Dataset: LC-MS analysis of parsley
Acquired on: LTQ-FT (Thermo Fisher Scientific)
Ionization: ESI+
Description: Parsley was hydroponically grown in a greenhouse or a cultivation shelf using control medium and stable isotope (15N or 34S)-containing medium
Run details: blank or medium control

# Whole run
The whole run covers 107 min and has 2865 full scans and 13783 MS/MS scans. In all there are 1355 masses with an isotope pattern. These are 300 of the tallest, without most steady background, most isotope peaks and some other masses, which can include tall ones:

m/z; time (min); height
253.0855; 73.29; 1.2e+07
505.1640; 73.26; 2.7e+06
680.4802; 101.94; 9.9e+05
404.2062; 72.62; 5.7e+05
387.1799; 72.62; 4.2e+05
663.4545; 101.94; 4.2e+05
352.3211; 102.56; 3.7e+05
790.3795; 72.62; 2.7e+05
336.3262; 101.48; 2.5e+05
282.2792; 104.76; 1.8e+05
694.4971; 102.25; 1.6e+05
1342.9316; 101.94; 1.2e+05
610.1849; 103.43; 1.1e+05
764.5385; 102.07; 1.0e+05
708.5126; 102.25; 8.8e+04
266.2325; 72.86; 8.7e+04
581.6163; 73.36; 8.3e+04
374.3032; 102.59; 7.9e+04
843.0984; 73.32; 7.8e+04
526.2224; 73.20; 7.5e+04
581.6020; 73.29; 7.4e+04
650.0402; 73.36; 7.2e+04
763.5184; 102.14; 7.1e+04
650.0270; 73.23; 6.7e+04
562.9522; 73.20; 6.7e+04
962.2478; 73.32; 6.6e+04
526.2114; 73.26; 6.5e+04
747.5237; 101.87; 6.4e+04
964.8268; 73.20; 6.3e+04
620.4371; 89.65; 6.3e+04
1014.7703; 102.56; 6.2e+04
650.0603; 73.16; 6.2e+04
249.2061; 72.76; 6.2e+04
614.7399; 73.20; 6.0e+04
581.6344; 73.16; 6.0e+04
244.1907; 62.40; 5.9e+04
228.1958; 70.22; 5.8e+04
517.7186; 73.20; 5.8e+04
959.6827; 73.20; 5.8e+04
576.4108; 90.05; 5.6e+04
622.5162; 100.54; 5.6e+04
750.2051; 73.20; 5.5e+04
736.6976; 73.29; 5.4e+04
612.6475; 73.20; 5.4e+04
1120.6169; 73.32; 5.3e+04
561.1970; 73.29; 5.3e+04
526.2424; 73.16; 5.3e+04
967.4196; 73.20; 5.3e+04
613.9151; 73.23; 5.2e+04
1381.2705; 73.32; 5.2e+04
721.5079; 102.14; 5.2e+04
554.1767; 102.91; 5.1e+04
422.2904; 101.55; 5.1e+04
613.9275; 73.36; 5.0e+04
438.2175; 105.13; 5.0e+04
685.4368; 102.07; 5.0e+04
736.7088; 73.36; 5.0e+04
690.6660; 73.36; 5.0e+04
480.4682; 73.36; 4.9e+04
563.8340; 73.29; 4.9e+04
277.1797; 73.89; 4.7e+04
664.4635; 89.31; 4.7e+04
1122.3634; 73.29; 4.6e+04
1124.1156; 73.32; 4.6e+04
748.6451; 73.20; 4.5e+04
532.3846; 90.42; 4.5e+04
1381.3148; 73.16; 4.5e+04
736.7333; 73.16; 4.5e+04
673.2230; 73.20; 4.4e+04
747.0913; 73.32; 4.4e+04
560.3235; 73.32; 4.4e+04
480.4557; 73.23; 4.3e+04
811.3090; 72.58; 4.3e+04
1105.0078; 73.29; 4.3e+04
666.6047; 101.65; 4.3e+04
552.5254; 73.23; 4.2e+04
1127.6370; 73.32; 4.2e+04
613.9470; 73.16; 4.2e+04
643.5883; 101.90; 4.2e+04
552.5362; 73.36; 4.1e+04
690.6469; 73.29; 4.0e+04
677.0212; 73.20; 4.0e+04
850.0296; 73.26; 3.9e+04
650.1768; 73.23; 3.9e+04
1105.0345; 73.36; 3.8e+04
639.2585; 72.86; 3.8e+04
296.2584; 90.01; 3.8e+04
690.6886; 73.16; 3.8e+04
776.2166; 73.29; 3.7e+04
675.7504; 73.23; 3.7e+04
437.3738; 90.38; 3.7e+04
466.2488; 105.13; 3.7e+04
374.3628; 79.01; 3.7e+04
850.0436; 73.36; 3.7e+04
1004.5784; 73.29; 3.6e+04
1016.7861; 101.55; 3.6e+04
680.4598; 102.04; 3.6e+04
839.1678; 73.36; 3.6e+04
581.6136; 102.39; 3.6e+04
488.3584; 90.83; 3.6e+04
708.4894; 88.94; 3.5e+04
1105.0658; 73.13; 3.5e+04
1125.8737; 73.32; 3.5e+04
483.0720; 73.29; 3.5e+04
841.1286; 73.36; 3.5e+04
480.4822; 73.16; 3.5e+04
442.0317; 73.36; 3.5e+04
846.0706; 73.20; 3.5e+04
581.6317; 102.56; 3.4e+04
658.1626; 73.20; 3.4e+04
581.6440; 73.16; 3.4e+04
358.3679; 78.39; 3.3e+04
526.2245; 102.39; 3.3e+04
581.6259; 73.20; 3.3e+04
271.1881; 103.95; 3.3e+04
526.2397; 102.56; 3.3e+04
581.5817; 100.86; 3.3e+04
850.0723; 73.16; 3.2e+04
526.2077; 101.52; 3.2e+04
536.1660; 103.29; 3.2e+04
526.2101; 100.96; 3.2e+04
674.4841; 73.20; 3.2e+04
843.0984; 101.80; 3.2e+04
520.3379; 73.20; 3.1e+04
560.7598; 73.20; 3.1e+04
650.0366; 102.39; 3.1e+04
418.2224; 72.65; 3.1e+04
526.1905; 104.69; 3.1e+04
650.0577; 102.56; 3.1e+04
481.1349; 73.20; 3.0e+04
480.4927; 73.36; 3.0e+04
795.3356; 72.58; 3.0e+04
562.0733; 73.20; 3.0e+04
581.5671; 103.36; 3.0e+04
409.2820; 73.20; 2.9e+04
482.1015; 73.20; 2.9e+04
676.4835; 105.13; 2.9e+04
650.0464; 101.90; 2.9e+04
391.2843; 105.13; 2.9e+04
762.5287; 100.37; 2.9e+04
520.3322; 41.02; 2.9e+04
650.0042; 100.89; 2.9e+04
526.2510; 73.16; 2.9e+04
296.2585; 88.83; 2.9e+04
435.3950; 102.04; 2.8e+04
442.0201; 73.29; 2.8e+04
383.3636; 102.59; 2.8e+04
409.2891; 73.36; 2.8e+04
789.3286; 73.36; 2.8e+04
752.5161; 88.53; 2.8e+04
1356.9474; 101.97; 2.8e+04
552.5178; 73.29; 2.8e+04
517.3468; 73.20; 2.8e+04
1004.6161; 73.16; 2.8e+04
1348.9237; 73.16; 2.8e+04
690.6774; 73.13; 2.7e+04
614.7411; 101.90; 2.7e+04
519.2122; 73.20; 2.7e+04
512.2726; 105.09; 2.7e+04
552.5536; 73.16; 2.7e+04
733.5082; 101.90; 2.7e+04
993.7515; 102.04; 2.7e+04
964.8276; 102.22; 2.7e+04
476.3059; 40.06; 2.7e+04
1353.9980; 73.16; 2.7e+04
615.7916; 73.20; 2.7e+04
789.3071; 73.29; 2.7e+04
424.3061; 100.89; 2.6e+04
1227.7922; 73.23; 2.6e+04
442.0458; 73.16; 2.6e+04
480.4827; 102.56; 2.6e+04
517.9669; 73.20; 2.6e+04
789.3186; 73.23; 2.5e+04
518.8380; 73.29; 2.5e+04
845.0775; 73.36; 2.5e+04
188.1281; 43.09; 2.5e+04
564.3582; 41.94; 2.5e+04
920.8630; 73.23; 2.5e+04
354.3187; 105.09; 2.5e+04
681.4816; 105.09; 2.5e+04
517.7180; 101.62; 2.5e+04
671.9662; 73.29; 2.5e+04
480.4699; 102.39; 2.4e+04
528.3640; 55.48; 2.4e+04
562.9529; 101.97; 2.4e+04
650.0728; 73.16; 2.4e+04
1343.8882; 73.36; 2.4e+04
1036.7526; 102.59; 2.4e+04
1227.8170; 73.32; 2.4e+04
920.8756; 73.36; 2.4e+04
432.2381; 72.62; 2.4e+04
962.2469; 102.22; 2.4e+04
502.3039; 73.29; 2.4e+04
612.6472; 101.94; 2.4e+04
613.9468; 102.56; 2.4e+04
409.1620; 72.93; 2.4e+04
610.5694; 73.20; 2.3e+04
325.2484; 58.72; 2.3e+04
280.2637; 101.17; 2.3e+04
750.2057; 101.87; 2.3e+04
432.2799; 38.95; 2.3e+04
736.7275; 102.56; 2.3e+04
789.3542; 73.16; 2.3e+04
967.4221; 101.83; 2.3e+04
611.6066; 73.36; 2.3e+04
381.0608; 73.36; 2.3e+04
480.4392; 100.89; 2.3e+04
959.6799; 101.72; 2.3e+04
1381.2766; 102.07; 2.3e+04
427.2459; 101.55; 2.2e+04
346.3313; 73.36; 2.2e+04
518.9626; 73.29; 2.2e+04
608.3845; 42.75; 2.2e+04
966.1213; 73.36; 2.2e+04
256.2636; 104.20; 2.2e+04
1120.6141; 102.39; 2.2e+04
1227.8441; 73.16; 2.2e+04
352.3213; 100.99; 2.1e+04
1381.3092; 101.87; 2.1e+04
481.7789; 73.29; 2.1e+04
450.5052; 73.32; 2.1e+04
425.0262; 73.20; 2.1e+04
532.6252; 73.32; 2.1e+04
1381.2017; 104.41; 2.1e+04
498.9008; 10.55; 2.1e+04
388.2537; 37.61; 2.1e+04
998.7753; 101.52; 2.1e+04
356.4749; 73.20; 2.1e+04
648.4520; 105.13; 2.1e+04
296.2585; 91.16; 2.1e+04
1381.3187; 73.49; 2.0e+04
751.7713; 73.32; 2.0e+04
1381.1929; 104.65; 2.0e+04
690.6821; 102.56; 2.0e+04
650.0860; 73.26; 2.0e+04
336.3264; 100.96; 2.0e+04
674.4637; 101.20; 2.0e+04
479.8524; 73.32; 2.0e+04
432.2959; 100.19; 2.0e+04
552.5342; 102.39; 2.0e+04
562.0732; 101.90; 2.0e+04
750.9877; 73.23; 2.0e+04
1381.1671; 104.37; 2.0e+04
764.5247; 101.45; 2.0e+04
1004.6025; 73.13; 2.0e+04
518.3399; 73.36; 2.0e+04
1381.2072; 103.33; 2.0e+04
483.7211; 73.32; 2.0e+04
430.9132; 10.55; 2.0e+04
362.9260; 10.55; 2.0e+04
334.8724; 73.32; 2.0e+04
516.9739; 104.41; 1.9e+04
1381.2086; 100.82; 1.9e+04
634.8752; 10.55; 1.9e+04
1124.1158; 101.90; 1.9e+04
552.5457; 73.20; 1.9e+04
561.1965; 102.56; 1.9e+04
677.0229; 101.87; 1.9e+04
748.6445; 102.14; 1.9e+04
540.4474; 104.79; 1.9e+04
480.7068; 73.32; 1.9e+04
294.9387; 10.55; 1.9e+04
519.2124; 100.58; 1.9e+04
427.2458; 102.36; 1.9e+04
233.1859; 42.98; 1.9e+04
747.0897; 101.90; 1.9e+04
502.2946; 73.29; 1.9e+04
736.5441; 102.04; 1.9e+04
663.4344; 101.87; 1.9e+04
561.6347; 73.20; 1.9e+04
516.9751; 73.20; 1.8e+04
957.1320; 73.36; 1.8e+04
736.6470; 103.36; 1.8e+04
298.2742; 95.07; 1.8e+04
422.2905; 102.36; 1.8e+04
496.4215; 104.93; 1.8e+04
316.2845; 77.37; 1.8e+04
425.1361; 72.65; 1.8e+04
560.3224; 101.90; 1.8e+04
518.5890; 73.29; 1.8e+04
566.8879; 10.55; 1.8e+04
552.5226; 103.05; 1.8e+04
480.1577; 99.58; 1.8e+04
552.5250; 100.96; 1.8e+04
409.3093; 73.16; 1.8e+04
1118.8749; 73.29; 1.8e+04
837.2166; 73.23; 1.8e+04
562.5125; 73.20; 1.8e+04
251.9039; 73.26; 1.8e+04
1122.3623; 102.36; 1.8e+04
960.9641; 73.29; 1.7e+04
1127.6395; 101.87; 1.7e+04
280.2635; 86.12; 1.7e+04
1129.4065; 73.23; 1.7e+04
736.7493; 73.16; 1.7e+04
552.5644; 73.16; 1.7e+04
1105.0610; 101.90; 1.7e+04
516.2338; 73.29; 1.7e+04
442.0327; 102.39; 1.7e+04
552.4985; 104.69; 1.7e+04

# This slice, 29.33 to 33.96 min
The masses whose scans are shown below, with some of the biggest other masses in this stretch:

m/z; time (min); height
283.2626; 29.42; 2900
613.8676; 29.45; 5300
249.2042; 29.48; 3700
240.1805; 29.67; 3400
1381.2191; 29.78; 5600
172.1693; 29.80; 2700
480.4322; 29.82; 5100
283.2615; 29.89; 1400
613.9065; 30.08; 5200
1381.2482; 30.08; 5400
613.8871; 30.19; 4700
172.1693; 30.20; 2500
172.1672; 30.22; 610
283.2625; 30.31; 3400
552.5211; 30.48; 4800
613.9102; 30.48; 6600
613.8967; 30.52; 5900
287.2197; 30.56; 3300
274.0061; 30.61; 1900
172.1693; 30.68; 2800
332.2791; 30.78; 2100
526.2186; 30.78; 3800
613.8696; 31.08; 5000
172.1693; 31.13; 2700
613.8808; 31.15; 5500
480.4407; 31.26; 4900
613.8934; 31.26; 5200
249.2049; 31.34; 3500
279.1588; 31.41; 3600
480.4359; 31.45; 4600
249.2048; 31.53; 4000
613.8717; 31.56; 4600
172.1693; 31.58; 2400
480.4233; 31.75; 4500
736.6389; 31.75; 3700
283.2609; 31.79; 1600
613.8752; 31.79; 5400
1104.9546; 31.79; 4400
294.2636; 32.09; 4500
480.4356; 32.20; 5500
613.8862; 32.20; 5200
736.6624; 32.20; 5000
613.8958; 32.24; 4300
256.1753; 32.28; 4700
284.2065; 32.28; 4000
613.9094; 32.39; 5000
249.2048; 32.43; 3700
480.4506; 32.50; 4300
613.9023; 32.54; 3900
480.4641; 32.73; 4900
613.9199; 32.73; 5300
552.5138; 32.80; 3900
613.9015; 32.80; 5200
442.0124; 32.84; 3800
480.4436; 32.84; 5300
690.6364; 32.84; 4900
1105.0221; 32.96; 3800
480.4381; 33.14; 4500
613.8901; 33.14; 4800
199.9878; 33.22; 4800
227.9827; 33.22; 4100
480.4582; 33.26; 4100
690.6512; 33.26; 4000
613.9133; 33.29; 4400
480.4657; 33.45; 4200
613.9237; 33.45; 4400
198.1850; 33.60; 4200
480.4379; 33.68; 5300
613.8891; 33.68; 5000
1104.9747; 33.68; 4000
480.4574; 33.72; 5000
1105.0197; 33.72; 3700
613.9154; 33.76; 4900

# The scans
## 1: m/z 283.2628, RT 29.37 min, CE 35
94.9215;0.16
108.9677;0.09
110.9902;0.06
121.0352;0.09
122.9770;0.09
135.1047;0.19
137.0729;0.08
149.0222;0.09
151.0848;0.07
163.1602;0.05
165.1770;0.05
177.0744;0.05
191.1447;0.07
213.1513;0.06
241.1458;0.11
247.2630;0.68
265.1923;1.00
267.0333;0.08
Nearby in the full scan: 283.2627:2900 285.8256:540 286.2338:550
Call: Ion formula probably C18H35O2+. Much of the strong signal is not assigned to this ion.

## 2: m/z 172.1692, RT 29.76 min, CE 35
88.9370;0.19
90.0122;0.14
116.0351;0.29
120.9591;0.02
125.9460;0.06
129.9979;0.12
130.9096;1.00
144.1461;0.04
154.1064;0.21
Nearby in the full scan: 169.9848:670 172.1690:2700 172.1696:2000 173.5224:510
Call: Ion formula probably C10H22NO+. Much of the strong signal is not assigned to this ion.

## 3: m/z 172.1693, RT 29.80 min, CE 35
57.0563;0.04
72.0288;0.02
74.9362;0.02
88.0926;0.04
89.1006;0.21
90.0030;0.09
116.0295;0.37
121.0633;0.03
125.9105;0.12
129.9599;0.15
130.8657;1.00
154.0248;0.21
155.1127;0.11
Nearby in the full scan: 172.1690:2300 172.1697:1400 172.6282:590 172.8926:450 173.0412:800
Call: Ion formula probably C10H22NO+. Much of the strong signal is not assigned to this ion. The spectrum may be mixed.

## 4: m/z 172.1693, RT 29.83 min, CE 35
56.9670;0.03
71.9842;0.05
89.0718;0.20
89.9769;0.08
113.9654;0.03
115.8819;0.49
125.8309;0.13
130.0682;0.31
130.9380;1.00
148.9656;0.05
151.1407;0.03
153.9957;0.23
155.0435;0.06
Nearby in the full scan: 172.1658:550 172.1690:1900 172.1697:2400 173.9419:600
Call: Ion formula probably C10H22NO+. Much of the strong signal is not assigned to this ion. The spectrum may be mixed.

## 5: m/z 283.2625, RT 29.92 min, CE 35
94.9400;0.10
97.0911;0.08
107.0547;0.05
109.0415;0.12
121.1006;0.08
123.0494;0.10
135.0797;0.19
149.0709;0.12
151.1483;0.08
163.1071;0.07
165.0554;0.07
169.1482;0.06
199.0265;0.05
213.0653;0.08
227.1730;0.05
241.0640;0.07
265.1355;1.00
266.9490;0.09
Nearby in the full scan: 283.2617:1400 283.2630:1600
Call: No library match. No formula scored well.

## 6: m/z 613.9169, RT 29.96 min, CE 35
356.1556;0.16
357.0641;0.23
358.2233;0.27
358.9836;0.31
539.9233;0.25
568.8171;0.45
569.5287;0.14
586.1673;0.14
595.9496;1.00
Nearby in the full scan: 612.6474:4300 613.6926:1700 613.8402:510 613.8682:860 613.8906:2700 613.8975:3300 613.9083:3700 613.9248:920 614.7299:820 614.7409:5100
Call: Likely inorganic or metal-containing ion.

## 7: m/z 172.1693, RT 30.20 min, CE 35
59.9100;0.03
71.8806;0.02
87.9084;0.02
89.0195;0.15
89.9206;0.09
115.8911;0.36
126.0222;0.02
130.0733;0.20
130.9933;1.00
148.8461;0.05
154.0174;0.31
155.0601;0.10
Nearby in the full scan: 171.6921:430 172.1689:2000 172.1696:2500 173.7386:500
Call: Ion formula probably C10H22NO+. Much of the strong signal is not assigned to this ion.

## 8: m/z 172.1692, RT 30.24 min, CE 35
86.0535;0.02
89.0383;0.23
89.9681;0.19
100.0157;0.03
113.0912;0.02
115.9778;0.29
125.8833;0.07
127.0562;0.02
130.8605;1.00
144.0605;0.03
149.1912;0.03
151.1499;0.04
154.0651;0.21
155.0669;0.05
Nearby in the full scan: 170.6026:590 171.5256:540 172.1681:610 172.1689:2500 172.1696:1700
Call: Ion formula probably C10H22NO+. A better scan would help confirm this. Much of the strong signal is not assigned to this ion. The spectrum may be mixed.

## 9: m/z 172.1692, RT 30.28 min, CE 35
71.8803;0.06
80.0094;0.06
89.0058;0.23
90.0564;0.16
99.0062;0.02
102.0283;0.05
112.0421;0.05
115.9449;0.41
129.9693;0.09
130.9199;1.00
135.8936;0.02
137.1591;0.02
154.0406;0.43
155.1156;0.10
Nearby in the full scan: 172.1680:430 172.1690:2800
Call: Ion formula probably C10H22NO+. Much of the strong signal is not assigned to this ion.

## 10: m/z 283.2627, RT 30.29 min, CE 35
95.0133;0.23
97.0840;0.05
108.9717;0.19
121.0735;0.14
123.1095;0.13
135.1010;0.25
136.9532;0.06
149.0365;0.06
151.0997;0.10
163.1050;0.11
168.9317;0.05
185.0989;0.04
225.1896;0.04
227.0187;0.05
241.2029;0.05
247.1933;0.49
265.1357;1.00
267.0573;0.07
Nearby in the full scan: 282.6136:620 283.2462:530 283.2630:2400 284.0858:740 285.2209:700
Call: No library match. No formula scored well.

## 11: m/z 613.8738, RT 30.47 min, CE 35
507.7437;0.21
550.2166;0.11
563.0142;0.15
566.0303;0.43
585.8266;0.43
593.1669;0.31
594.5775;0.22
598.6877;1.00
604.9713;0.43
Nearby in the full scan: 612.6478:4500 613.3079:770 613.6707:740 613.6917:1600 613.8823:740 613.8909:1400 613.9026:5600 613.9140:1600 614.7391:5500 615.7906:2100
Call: Likely inorganic or metal-containing ion.

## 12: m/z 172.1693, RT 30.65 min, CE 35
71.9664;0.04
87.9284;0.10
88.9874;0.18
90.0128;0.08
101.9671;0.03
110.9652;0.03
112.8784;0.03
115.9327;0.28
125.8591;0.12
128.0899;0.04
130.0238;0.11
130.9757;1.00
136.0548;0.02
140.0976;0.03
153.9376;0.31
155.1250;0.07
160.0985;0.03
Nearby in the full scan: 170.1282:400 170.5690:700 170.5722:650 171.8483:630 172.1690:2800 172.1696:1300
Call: Ion formula probably C10H22NO+. Much of the strong signal is not assigned to this ion.

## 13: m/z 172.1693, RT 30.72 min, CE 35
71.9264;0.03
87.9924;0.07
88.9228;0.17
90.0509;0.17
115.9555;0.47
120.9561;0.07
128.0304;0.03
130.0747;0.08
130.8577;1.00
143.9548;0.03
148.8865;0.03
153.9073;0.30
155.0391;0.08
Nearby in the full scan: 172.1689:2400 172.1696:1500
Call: Ion formula probably C10H22NO+. Much of the strong signal is not assigned to this ion.

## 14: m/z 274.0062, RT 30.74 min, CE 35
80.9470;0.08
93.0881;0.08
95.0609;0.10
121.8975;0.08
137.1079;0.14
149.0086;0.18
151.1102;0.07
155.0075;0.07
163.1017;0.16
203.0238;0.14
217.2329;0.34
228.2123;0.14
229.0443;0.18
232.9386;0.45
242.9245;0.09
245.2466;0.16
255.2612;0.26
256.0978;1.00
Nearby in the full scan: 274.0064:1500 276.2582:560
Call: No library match. No formula scored well.

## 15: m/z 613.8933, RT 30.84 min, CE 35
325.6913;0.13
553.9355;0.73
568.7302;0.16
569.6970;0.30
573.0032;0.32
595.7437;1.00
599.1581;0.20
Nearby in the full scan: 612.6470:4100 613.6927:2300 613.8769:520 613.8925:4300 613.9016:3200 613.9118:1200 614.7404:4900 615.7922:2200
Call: Likely inorganic or metal-containing ion. The spectrum may be mixed.

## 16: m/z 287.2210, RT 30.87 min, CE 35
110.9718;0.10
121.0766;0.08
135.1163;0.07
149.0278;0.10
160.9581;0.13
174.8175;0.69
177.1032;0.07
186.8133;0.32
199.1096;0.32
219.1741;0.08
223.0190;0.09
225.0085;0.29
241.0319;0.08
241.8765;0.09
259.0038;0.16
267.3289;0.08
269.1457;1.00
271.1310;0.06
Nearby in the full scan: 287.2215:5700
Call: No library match. No formula scored well.

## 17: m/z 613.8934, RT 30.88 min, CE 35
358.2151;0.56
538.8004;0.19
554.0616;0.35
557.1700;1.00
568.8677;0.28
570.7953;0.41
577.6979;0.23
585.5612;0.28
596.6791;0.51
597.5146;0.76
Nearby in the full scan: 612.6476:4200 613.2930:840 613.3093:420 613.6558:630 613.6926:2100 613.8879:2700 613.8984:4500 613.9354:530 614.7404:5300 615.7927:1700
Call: Likely inorganic or metal-containing ion. The spectrum may be mixed.

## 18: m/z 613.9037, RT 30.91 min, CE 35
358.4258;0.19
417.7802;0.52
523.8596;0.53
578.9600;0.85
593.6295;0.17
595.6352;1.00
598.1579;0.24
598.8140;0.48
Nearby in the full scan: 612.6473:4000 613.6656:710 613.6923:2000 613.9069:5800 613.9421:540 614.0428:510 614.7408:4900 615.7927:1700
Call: Likely inorganic or metal-containing ion.

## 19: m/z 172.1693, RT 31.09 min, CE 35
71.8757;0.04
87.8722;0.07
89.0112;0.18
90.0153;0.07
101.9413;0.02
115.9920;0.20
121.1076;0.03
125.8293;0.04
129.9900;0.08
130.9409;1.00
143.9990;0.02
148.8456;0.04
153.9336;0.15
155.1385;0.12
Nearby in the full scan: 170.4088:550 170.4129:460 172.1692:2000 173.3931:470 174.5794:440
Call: Ion formula probably C10H22NO+. Much of the strong signal is not assigned to this ion.

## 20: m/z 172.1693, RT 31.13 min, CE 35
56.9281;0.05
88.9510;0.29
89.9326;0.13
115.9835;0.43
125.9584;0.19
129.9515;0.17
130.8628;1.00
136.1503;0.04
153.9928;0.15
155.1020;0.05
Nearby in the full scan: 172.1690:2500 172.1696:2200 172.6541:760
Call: Ion formula probably C10H22NO+. Much of the strong signal is not assigned to this ion. The spectrum may be mixed.

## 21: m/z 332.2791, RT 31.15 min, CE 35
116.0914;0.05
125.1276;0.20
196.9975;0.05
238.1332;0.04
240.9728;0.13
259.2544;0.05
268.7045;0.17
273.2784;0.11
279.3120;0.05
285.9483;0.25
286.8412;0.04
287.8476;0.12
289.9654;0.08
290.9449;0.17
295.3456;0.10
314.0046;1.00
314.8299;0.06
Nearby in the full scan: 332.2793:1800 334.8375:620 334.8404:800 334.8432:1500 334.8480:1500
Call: Ion formula probably C18H38NO4+. Much of the strong signal is not assigned to this ion.

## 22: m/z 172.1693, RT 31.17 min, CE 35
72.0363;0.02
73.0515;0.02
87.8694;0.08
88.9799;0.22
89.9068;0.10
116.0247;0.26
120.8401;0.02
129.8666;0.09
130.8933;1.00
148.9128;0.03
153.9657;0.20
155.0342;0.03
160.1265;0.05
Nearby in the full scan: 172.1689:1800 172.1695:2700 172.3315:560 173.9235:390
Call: Ion formula probably C10H22NO+. Much of the strong signal is not assigned to this ion.

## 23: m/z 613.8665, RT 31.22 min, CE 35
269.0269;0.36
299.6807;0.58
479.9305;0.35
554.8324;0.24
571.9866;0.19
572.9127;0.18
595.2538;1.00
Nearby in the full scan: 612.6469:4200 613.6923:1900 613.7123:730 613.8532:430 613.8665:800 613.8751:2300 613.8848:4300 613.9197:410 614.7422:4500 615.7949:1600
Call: Likely inorganic or metal-containing ion. The spectrum may be mixed.

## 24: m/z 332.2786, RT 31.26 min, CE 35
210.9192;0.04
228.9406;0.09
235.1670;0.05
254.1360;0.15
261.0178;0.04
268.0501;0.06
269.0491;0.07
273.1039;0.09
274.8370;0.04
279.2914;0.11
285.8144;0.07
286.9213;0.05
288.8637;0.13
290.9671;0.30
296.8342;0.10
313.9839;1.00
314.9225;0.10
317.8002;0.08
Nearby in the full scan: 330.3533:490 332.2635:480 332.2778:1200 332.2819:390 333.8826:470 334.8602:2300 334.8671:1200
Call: Ion formula probably C18H38NO4+. A better scan would help confirm this. Much of the strong signal is not assigned to this ion.

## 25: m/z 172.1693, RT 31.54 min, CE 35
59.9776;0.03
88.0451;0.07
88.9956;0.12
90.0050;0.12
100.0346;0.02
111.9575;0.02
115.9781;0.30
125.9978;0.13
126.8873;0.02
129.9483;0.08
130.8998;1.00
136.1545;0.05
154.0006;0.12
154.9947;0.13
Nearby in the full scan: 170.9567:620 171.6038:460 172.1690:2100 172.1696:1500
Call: Ion formula probably C10H22NO+. Much of the strong signal is not assigned to this ion.

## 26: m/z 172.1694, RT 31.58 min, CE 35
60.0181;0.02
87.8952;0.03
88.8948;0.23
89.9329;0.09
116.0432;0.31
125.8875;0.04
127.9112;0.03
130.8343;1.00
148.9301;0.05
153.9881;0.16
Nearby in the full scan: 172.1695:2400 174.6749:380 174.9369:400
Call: Ion formula probably C10H22NO+. Much of the strong signal is not assigned to this ion.

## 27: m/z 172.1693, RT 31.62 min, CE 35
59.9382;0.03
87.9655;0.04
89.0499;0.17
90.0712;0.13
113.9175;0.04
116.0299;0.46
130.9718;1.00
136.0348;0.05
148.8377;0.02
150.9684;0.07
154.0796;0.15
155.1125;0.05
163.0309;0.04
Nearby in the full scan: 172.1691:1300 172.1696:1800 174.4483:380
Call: Ion formula probably C10H22NO+. Much of the strong signal is not assigned to this ion.

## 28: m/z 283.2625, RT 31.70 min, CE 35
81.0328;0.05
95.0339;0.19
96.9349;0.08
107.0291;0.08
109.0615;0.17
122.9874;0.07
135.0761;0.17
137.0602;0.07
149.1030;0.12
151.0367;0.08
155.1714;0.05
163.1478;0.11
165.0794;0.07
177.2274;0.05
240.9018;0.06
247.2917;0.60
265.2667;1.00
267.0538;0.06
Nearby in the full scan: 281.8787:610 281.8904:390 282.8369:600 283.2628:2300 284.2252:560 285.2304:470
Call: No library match. No formula scored well.

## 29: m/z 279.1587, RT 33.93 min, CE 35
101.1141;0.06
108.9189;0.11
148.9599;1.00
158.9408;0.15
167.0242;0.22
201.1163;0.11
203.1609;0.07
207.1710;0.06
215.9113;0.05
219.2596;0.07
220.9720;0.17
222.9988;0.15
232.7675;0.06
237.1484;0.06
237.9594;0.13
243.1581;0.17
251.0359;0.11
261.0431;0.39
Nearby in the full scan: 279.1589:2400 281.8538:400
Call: Ion formula probably C16H23O4+. Much of the strong signal is not assigned to this ion.

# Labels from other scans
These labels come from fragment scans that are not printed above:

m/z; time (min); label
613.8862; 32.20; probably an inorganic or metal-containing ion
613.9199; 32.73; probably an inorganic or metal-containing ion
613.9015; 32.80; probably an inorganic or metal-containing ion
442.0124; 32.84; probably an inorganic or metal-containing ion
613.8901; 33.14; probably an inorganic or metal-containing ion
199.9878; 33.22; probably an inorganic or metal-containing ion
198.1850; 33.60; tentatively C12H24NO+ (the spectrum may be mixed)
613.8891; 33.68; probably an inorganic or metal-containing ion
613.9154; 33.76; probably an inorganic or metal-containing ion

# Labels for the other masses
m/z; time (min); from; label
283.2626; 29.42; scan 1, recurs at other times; tentatively C18H35O2+ (the spectrum may be mixed) (perhaps background, or a peak's tail)
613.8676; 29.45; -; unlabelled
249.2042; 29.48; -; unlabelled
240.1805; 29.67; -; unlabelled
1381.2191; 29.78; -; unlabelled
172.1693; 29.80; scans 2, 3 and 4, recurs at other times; tentatively C10H22NO+ (the spectrum may be mixed) (perhaps background, or a peak's tail)
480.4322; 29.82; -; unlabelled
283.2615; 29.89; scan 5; unlabelled
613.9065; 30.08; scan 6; probably an inorganic or metal-containing ion
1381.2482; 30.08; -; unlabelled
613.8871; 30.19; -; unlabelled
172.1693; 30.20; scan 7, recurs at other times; tentatively C10H22NO+ (the spectrum may be mixed) (perhaps background, or a peak's tail)
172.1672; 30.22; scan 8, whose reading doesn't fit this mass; unlabelled
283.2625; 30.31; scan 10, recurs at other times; unlabelled (perhaps background, or a peak's tail)
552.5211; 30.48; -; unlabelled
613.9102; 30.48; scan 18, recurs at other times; probably an inorganic or metal-containing ion (perhaps background, or a peak's tail)
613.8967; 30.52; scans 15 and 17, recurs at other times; probably an inorganic or metal-containing ion (perhaps background, or a peak's tail)
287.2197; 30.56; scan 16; unlabelled
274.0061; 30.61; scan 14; unlabelled
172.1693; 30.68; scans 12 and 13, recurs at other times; tentatively C10H22NO+ (the spectrum may be mixed) (perhaps background, or a peak's tail)
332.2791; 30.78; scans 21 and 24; tentatively C18H38NO4+ (the spectrum may be mixed)
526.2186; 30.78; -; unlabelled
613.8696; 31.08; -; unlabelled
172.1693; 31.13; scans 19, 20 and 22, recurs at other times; tentatively C10H22NO+ (the spectrum may be mixed) (perhaps background, or a peak's tail)
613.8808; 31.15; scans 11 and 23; probably an inorganic or metal-containing ion
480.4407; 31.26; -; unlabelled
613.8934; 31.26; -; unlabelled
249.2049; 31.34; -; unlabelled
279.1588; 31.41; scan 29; tentatively C16H23O4+ (the spectrum may be mixed)
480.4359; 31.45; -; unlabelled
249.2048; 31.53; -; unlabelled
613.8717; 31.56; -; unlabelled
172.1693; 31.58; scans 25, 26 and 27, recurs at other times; tentatively C10H22NO+ (the spectrum may be mixed) (perhaps background, or a peak's tail)
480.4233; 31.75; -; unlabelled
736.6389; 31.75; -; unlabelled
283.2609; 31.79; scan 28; unlabelled
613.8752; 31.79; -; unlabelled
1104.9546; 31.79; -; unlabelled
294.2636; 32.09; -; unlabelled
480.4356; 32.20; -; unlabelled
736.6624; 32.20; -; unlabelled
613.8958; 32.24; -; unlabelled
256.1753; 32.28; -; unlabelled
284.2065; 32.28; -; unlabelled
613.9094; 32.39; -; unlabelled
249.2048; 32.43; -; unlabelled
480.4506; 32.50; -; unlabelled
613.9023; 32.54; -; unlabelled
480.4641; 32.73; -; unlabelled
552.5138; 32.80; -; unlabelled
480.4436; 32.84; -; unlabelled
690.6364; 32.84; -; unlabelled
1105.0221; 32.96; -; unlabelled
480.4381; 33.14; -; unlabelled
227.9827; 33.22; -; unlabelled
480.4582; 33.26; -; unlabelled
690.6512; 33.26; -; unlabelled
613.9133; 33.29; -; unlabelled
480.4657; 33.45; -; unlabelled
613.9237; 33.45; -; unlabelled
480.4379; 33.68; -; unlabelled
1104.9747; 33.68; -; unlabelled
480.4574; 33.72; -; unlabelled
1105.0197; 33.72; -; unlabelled